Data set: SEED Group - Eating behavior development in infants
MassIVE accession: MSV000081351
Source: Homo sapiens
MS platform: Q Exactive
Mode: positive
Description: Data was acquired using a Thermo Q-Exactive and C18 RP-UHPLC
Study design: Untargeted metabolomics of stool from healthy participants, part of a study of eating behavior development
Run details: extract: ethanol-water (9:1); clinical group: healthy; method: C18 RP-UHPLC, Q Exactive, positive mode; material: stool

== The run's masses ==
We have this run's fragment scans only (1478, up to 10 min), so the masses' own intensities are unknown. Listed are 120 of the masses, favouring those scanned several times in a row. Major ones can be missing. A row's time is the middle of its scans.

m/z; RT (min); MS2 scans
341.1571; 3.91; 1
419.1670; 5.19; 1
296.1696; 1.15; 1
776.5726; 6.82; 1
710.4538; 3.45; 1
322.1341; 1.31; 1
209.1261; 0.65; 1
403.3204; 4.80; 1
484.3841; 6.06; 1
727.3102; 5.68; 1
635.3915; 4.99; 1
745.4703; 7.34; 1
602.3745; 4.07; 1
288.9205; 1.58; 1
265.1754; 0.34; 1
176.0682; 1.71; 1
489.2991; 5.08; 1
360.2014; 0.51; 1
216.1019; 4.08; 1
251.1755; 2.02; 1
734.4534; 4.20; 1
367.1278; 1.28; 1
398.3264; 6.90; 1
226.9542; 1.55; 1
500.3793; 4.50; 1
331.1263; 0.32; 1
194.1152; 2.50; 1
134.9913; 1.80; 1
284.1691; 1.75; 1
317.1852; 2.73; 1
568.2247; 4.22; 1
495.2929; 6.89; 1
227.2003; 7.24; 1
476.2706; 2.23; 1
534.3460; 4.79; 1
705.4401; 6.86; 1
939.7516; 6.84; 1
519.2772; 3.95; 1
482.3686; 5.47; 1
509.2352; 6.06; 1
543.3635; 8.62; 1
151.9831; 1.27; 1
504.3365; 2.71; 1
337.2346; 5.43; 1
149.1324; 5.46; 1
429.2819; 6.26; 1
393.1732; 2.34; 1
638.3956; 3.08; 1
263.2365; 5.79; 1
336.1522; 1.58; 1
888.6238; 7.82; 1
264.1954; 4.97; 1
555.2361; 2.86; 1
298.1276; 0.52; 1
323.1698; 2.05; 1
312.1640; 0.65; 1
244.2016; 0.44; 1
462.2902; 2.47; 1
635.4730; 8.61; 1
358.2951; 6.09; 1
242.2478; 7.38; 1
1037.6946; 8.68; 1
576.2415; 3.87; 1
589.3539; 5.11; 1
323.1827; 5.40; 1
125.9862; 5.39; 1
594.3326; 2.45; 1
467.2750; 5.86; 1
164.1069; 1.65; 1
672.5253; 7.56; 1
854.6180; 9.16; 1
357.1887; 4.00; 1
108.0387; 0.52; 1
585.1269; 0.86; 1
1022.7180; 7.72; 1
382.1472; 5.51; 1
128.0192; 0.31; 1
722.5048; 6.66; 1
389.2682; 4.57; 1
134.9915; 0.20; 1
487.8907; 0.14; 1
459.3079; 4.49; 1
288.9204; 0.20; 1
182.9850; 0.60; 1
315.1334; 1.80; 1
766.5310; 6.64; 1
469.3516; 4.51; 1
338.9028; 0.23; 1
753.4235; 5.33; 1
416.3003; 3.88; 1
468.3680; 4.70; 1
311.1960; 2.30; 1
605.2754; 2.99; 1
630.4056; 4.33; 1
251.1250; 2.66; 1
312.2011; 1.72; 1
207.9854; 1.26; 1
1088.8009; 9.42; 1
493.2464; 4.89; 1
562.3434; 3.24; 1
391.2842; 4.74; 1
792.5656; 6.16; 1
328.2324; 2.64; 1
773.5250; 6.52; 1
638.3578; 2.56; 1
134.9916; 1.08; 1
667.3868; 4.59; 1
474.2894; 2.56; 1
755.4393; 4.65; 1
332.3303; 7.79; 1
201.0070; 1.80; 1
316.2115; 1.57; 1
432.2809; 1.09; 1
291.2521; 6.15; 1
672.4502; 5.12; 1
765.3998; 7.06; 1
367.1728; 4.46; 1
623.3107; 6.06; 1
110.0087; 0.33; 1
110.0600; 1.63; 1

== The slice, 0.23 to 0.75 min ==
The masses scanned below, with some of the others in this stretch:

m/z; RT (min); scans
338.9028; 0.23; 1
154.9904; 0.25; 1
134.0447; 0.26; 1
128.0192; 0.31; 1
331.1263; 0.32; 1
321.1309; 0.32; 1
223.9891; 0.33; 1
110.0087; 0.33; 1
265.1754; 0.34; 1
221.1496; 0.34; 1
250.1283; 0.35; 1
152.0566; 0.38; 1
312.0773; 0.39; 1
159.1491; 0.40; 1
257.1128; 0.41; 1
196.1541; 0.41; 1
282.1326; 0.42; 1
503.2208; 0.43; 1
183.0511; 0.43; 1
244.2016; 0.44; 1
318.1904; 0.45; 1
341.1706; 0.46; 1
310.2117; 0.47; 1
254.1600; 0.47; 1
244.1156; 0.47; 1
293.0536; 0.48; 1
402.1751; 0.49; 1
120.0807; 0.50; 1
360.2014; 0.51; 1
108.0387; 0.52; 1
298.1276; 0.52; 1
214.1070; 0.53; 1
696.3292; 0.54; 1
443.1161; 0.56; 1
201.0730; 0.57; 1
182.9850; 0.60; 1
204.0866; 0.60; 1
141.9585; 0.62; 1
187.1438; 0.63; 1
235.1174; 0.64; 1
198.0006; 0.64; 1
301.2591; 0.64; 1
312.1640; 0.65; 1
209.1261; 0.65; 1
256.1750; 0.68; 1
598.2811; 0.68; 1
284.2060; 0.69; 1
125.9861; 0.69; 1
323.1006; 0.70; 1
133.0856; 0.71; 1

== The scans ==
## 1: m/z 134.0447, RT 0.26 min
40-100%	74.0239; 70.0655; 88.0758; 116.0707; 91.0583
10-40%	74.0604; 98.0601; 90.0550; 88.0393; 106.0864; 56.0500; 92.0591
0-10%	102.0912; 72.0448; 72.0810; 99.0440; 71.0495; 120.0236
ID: Tentatively Aspartic acid, NC(CC(=O)O)C(=O)O (C4H7NO4, [M+H]+).

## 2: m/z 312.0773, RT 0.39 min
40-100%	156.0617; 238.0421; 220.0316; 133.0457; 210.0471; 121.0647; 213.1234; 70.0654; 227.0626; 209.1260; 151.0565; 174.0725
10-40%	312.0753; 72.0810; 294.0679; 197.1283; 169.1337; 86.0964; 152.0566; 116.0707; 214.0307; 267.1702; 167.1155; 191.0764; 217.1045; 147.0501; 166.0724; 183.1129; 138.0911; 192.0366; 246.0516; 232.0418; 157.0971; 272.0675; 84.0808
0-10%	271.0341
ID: Neutral losses: H2O to 294.0679. Small ions: 157.0971 C7H13N2O2+, 121.0647 C8H9O+, 86.0964 C5H12N+, 84.0808 C5H10N+, 72.0810 C4H10N+, 70.0654 C4H8N+.

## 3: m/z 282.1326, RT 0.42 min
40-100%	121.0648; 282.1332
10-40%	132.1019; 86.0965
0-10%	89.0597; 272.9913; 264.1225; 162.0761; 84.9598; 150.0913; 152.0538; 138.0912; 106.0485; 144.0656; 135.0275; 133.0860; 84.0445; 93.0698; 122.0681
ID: Ion formula C14H20NO5+; adduct and structure open.
Possible structures for C14H21NO6 [M+H-H2O]+ (probability): OCC1OC(O)(CNCCc2ccc(O)cc2)C(O)C1O (in silico) 5%; O=CC(NCCc1ccccc1O)C(O)C(O)C(O)CO 4%; O=C(CNCCc1ccc(O)cc1)C(O)C(O)C(O)CO (in silico) 3%; none of these 88%
Peaks: 86.0965: C5H12N+; 89.0597: C4H9O2+; 121.0648: C8H9O+; 132.1019: C6H14NO2+; 138.0912: C8H12NO+; 144.0656: C6H10NO3+; 150.0913: C9H12NO+; 162.0761: C6H12NO4+; 264.1225: C14H18NO4+; 282.1332: C14H20NO5+ (precursor)

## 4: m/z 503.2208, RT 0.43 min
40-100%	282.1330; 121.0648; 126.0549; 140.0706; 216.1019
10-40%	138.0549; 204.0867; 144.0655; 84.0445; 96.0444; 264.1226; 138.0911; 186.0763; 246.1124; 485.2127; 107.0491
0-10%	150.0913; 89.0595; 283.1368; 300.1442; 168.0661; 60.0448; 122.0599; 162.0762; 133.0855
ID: Small ions: 168.0661 C8H10NO3+, 150.0913 C9H12NO+, 144.0655 C6H10NO3+, 140.0706 C7H10NO2+, 138.0911 C8H12NO+, 138.0549 C7H8NO2+, 126.0549 C6H8NO2+, 122.0599 C7H8NO+, 121.0648 C8H9O+, 107.0491 C7H7O+, 96.0444 C5H6NO+, 89.0595 C4H9O2+, 84.0445 C4H6NO+, 60.0448 C2H6NO+. Candidate ion formulas, none certain: C26H35N2O6S+ 0.47; C22H35N2O11+ 0.16; C20H36N2NaO11+ 0.11.

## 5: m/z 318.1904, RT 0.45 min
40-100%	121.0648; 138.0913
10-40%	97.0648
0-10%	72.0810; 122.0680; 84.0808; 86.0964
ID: Tentative composition C15H28NO6+. Another ion of the same compound would help confirm this.
Peaks: 72.0810: C4H10N+; 97.0648: C6H9O+; 121.0648: C8H9O+; 138.0913: C8H12NO+

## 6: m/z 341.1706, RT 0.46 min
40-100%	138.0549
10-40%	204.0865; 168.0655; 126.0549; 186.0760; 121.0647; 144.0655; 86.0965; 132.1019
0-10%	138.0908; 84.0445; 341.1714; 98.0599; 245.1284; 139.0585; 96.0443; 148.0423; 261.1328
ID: Ion C16H25N2O6+, likely [M+H]+ of C16H24N2O6; structure open.
Possible structures for C16H24N2O6 [M+H]+ (probability): CC(=O)NC1C(Oc2ccc(CCN)cc2)OC(CO)C(O)C1O (in silico) 15%; none of these 85%
Peaks: 84.0445: C4H6NO+; 86.0965: C5H12N+; 98.0599: C5H8NO+; 121.0647: C8H9O+; 126.0549: C6H8NO2+; 132.1019: C6H14NO2+; 138.0549: C7H8NO2+; 138.0908: C8H12NO+; 144.0655: C6H10NO3+; 168.0655: C8H10NO3+; 186.0760: C8H12NO4+; 204.0865: C8H14NO5+; 245.1284: C14H17N2O2+; 341.1714: C16H25N2O6+ (precursor)

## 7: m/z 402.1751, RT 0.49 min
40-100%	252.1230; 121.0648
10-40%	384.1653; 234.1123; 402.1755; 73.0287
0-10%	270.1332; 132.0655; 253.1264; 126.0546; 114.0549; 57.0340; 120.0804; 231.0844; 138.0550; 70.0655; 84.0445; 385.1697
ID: Tentative composition C18H28NO9+.
Peaks: 57.0340: C3H5O+; 73.0287: C3H5O2+; 114.0549: C5H8NO2+; 121.0648: C8H9O+; 126.0546: C6H8NO2+; 132.0655: C5H10NO3+; 234.1123: C13H16NO3+; 252.1230: C13H18NO4+; 270.1332: C13H20NO5+; 384.1653: C18H26NO8+; 402.1755: C18H28NO9+ (precursor)

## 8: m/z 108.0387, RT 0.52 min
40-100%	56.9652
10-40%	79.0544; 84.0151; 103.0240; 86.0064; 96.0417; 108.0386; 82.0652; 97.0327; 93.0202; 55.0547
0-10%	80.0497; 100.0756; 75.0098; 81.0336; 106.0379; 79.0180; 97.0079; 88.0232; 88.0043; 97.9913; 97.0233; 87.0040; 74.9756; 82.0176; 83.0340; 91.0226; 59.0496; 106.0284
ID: No annotation.

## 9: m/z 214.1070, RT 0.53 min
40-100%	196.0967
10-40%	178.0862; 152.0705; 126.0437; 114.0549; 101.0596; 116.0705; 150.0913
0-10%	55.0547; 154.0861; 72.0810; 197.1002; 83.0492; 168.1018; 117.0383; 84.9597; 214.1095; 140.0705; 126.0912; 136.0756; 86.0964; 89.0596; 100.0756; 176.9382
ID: Ion C10H16NO4+, likely [M+H]+ of C10H15NO4; structure open.
Peaks: 55.0547: C4H7+; 72.0810: C4H10N+; 83.0492: C5H7O+; 101.0596: C5H9O2+; 114.0549: C5H8NO2+; 116.0705: C5H10NO2+; 150.0913: C9H12NO+; 152.0705: C8H10NO2+; 154.0861: C8H12NO2+; 168.1018: C9H14NO2+; 178.0862: C10H12NO2+; 196.0967: C10H14NO3+; 214.1095: C10H16NO4+ (precursor)

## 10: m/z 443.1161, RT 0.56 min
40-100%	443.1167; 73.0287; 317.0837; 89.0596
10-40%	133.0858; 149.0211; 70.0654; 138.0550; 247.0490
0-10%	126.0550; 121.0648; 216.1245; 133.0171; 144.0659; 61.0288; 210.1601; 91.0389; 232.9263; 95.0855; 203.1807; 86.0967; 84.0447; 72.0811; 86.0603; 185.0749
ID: Small ions: 144.0659 C6H10NO3+, 138.0550 C7H8NO2+, 126.0550 C6H8NO2+, 121.0648 C8H9O+, 95.0855 C7H11+, 91.0389 C3H7O3+, 89.0596 C4H9O2+, 86.0967 C5H12N+, 86.0603 C4H8NO+, 84.0447 C4H6NO+, 73.0287 C3H5O2+, 72.0811 C4H10N+, 70.0654 C4H8N+, 61.0288 C2H5O2+.

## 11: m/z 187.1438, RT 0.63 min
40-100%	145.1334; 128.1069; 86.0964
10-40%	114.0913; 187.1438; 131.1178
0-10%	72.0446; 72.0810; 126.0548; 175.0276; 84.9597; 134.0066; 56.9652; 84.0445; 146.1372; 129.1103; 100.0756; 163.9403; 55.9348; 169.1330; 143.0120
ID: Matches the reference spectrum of N-(5-acetamidopentyl)acetamide. Formula C9H18N2O2, ion [M+H]+, structure CC(=O)NCCCCCNC(C)=O. Regioisomers cannot be ruled out by MS2.
Peaks: 72.0446: C3H6NO+; 72.0810: C4H10N+; 86.0964: C5H12N+; 100.0756: C5H10NO+ (*CCCNC(C)=O); 114.0913: C6H12NO+ (*CCCCNC(C)=O); 128.1069: C7H14NO+ (*CCCCCNC(C)=O); 131.1178: C6H15N2O+; 145.1334: C7H17N2O+; 169.1330: C9H17N2O+; 187.1438: C9H19N2O2+ (precursor)

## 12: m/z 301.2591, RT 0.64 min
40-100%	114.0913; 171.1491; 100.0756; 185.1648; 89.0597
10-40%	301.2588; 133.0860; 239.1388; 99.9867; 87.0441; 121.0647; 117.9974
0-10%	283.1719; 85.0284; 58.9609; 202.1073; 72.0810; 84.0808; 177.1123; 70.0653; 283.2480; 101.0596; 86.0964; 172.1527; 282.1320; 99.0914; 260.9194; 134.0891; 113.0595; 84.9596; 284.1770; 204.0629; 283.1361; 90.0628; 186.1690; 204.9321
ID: Ion C15H33N4O2+, likely [M+H]+ of C15H32N4O2; structure open.
Peaks: 70.0653: C4H8N+; 72.0810: C4H10N+; 84.0808: C5H10N+; 85.0284: C4H5O2+; 86.0964: C5H12N+; 87.0441: C4H7O2+; 99.0914: C5H11N2+; 100.0756: C5H10NO+; 101.0596: C5H9O2+; 114.0913: C6H12NO+; 121.0647: C8H9O+; 171.1491: C9H19N2O+; 185.1648: C10H21N2O+; 283.2480: C15H31N4O+; 301.2588: C15H33N4O2+ (precursor)

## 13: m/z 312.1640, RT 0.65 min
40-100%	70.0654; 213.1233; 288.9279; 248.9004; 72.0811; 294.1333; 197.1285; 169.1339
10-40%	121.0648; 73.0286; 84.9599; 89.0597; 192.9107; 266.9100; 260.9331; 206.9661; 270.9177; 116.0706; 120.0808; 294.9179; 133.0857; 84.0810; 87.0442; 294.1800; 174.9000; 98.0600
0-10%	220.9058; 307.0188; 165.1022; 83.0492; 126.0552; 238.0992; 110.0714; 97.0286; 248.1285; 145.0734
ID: Small ions: 126.0552 C6H8NO2+, 121.0648 C8H9O+, 120.0808 C8H10N+, 116.0706 C5H10NO2+, 110.0714 C5H8N3+, 98.0600 C5H8NO+, 97.0286 C5H5O2+, 89.0597 C4H9O2+, 87.0442 C4H7O2+, 84.0810 C5H10N+, 83.0492 C5H7O+, 73.0286 C3H5O2+, 72.0811 C4H10N+, 70.0654 C4H8N+.

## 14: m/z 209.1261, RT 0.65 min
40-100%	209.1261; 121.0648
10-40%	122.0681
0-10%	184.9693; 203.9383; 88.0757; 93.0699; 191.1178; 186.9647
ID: Comes out with scan 11, and the two masses fit one molecule, C9H18N2O2, as [M+H]+ there and [M+Na]+ here. [M+Na]+ of C9H18N2O2: N-(5-acetamidopentyl)acetamide, CC(=O)NCCCCCNC(C)=O. Another ion of the same compound would help confirm this.
Peaks: 121.0648: C8H9O+; 209.1261: C9H18N2NaO2+ (precursor)

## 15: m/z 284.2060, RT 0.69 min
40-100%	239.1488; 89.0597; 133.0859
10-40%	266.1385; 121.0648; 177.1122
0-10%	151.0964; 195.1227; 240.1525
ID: Tentatively 3,6,9,12,15-Pentaoxaheptadecan-1-ol, CCOCCOCCOCCOCCOCCO (C12H26O6, [M+NH4]+).
Possible structures for C12H26O6 [M+NH4]+ (probability): 3,6,9,12,15-Pentaoxaheptadecan-1-ol, CCOCCOCCOCCOCCOCCO 54%; none of these 46%
Peaks: 89.0597: C4H9O2+; 121.0648: C8H9O+; 151.0964: C6H15O4+; 195.1227: C8H19O5+; 239.1488: C10H23O6+

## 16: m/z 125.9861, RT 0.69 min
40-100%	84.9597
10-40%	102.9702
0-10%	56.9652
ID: Reads as calcium adduct ion (CaC3H4NO2+).

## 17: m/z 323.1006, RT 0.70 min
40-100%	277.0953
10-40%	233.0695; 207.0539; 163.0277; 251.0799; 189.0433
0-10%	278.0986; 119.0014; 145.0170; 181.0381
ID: Likely metal adduct ion.

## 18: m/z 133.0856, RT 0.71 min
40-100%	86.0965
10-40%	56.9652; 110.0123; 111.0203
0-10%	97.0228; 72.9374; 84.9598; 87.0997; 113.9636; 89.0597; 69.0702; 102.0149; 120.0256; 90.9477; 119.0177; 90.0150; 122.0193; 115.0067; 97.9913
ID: Small ions: 89.0597 C4H9O2+, 69.0702 C5H9+.

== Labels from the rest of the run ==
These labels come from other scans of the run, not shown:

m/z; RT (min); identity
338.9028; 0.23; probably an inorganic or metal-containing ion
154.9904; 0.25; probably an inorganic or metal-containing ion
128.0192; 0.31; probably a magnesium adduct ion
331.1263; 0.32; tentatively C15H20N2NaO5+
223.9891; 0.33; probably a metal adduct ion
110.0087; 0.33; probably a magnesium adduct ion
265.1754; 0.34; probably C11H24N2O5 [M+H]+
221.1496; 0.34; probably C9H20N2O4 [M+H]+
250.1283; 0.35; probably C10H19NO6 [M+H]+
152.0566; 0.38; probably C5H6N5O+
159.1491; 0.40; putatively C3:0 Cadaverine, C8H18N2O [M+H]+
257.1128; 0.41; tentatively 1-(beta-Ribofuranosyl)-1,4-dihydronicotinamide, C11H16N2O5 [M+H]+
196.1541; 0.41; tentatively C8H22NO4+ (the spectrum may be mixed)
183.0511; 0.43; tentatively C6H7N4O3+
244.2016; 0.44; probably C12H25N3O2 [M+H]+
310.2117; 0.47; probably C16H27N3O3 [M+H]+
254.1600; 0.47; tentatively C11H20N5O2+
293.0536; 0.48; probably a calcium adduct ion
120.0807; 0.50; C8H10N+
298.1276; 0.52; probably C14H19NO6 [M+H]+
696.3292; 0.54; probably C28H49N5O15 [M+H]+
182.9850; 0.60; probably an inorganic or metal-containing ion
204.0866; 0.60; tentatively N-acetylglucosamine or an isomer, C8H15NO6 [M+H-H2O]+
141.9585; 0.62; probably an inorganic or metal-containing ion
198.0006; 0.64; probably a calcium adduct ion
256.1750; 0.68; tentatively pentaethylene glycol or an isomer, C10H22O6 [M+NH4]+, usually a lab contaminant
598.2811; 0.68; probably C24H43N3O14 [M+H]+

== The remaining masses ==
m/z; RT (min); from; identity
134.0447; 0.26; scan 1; tentatively Aspartic acid, C4H7NO4 [M+H]+
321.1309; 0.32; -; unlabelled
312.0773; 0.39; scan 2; unlabelled
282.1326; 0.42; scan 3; C14H20NO5+
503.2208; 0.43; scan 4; unlabelled
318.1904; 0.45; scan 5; tentatively C15H28NO6+
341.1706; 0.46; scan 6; probably C16H24N2O6 [M+H]+
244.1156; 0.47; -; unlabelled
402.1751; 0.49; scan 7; tentatively C18H28NO9+
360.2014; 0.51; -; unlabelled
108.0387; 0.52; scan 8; unlabelled
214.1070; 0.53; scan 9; probably C10H15NO4 [M+H]+
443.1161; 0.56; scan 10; unlabelled
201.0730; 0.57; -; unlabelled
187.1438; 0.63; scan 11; putatively N-(5-acetamidopentyl)acetamide, C9H18N2O2 [M+H]+
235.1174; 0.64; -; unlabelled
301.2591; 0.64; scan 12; probably C15H32N4O2 [M+H]+
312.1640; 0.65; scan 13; unlabelled
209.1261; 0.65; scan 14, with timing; probably [M+Na]+ of the molecule that gives 187.1438 (putatively N-(5-acetamidopentyl)acetamide)
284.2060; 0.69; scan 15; tentatively 3,6,9,12,15-Pentaoxaheptadecan-1-ol, C12H26O6 [M+NH4]+, usually a lab contaminant
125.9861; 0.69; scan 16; probably a calcium adduct ion
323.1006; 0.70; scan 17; probably a metal adduct ion
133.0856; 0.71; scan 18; unlabelled

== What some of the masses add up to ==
- At 0.63 min, 2 masses probably come from one molecule, putatively N-(5-acetamidopentyl)acetamide (C9H18N2O2): 187.1438 [M+H]+ and 209.1261 [M+Na]+.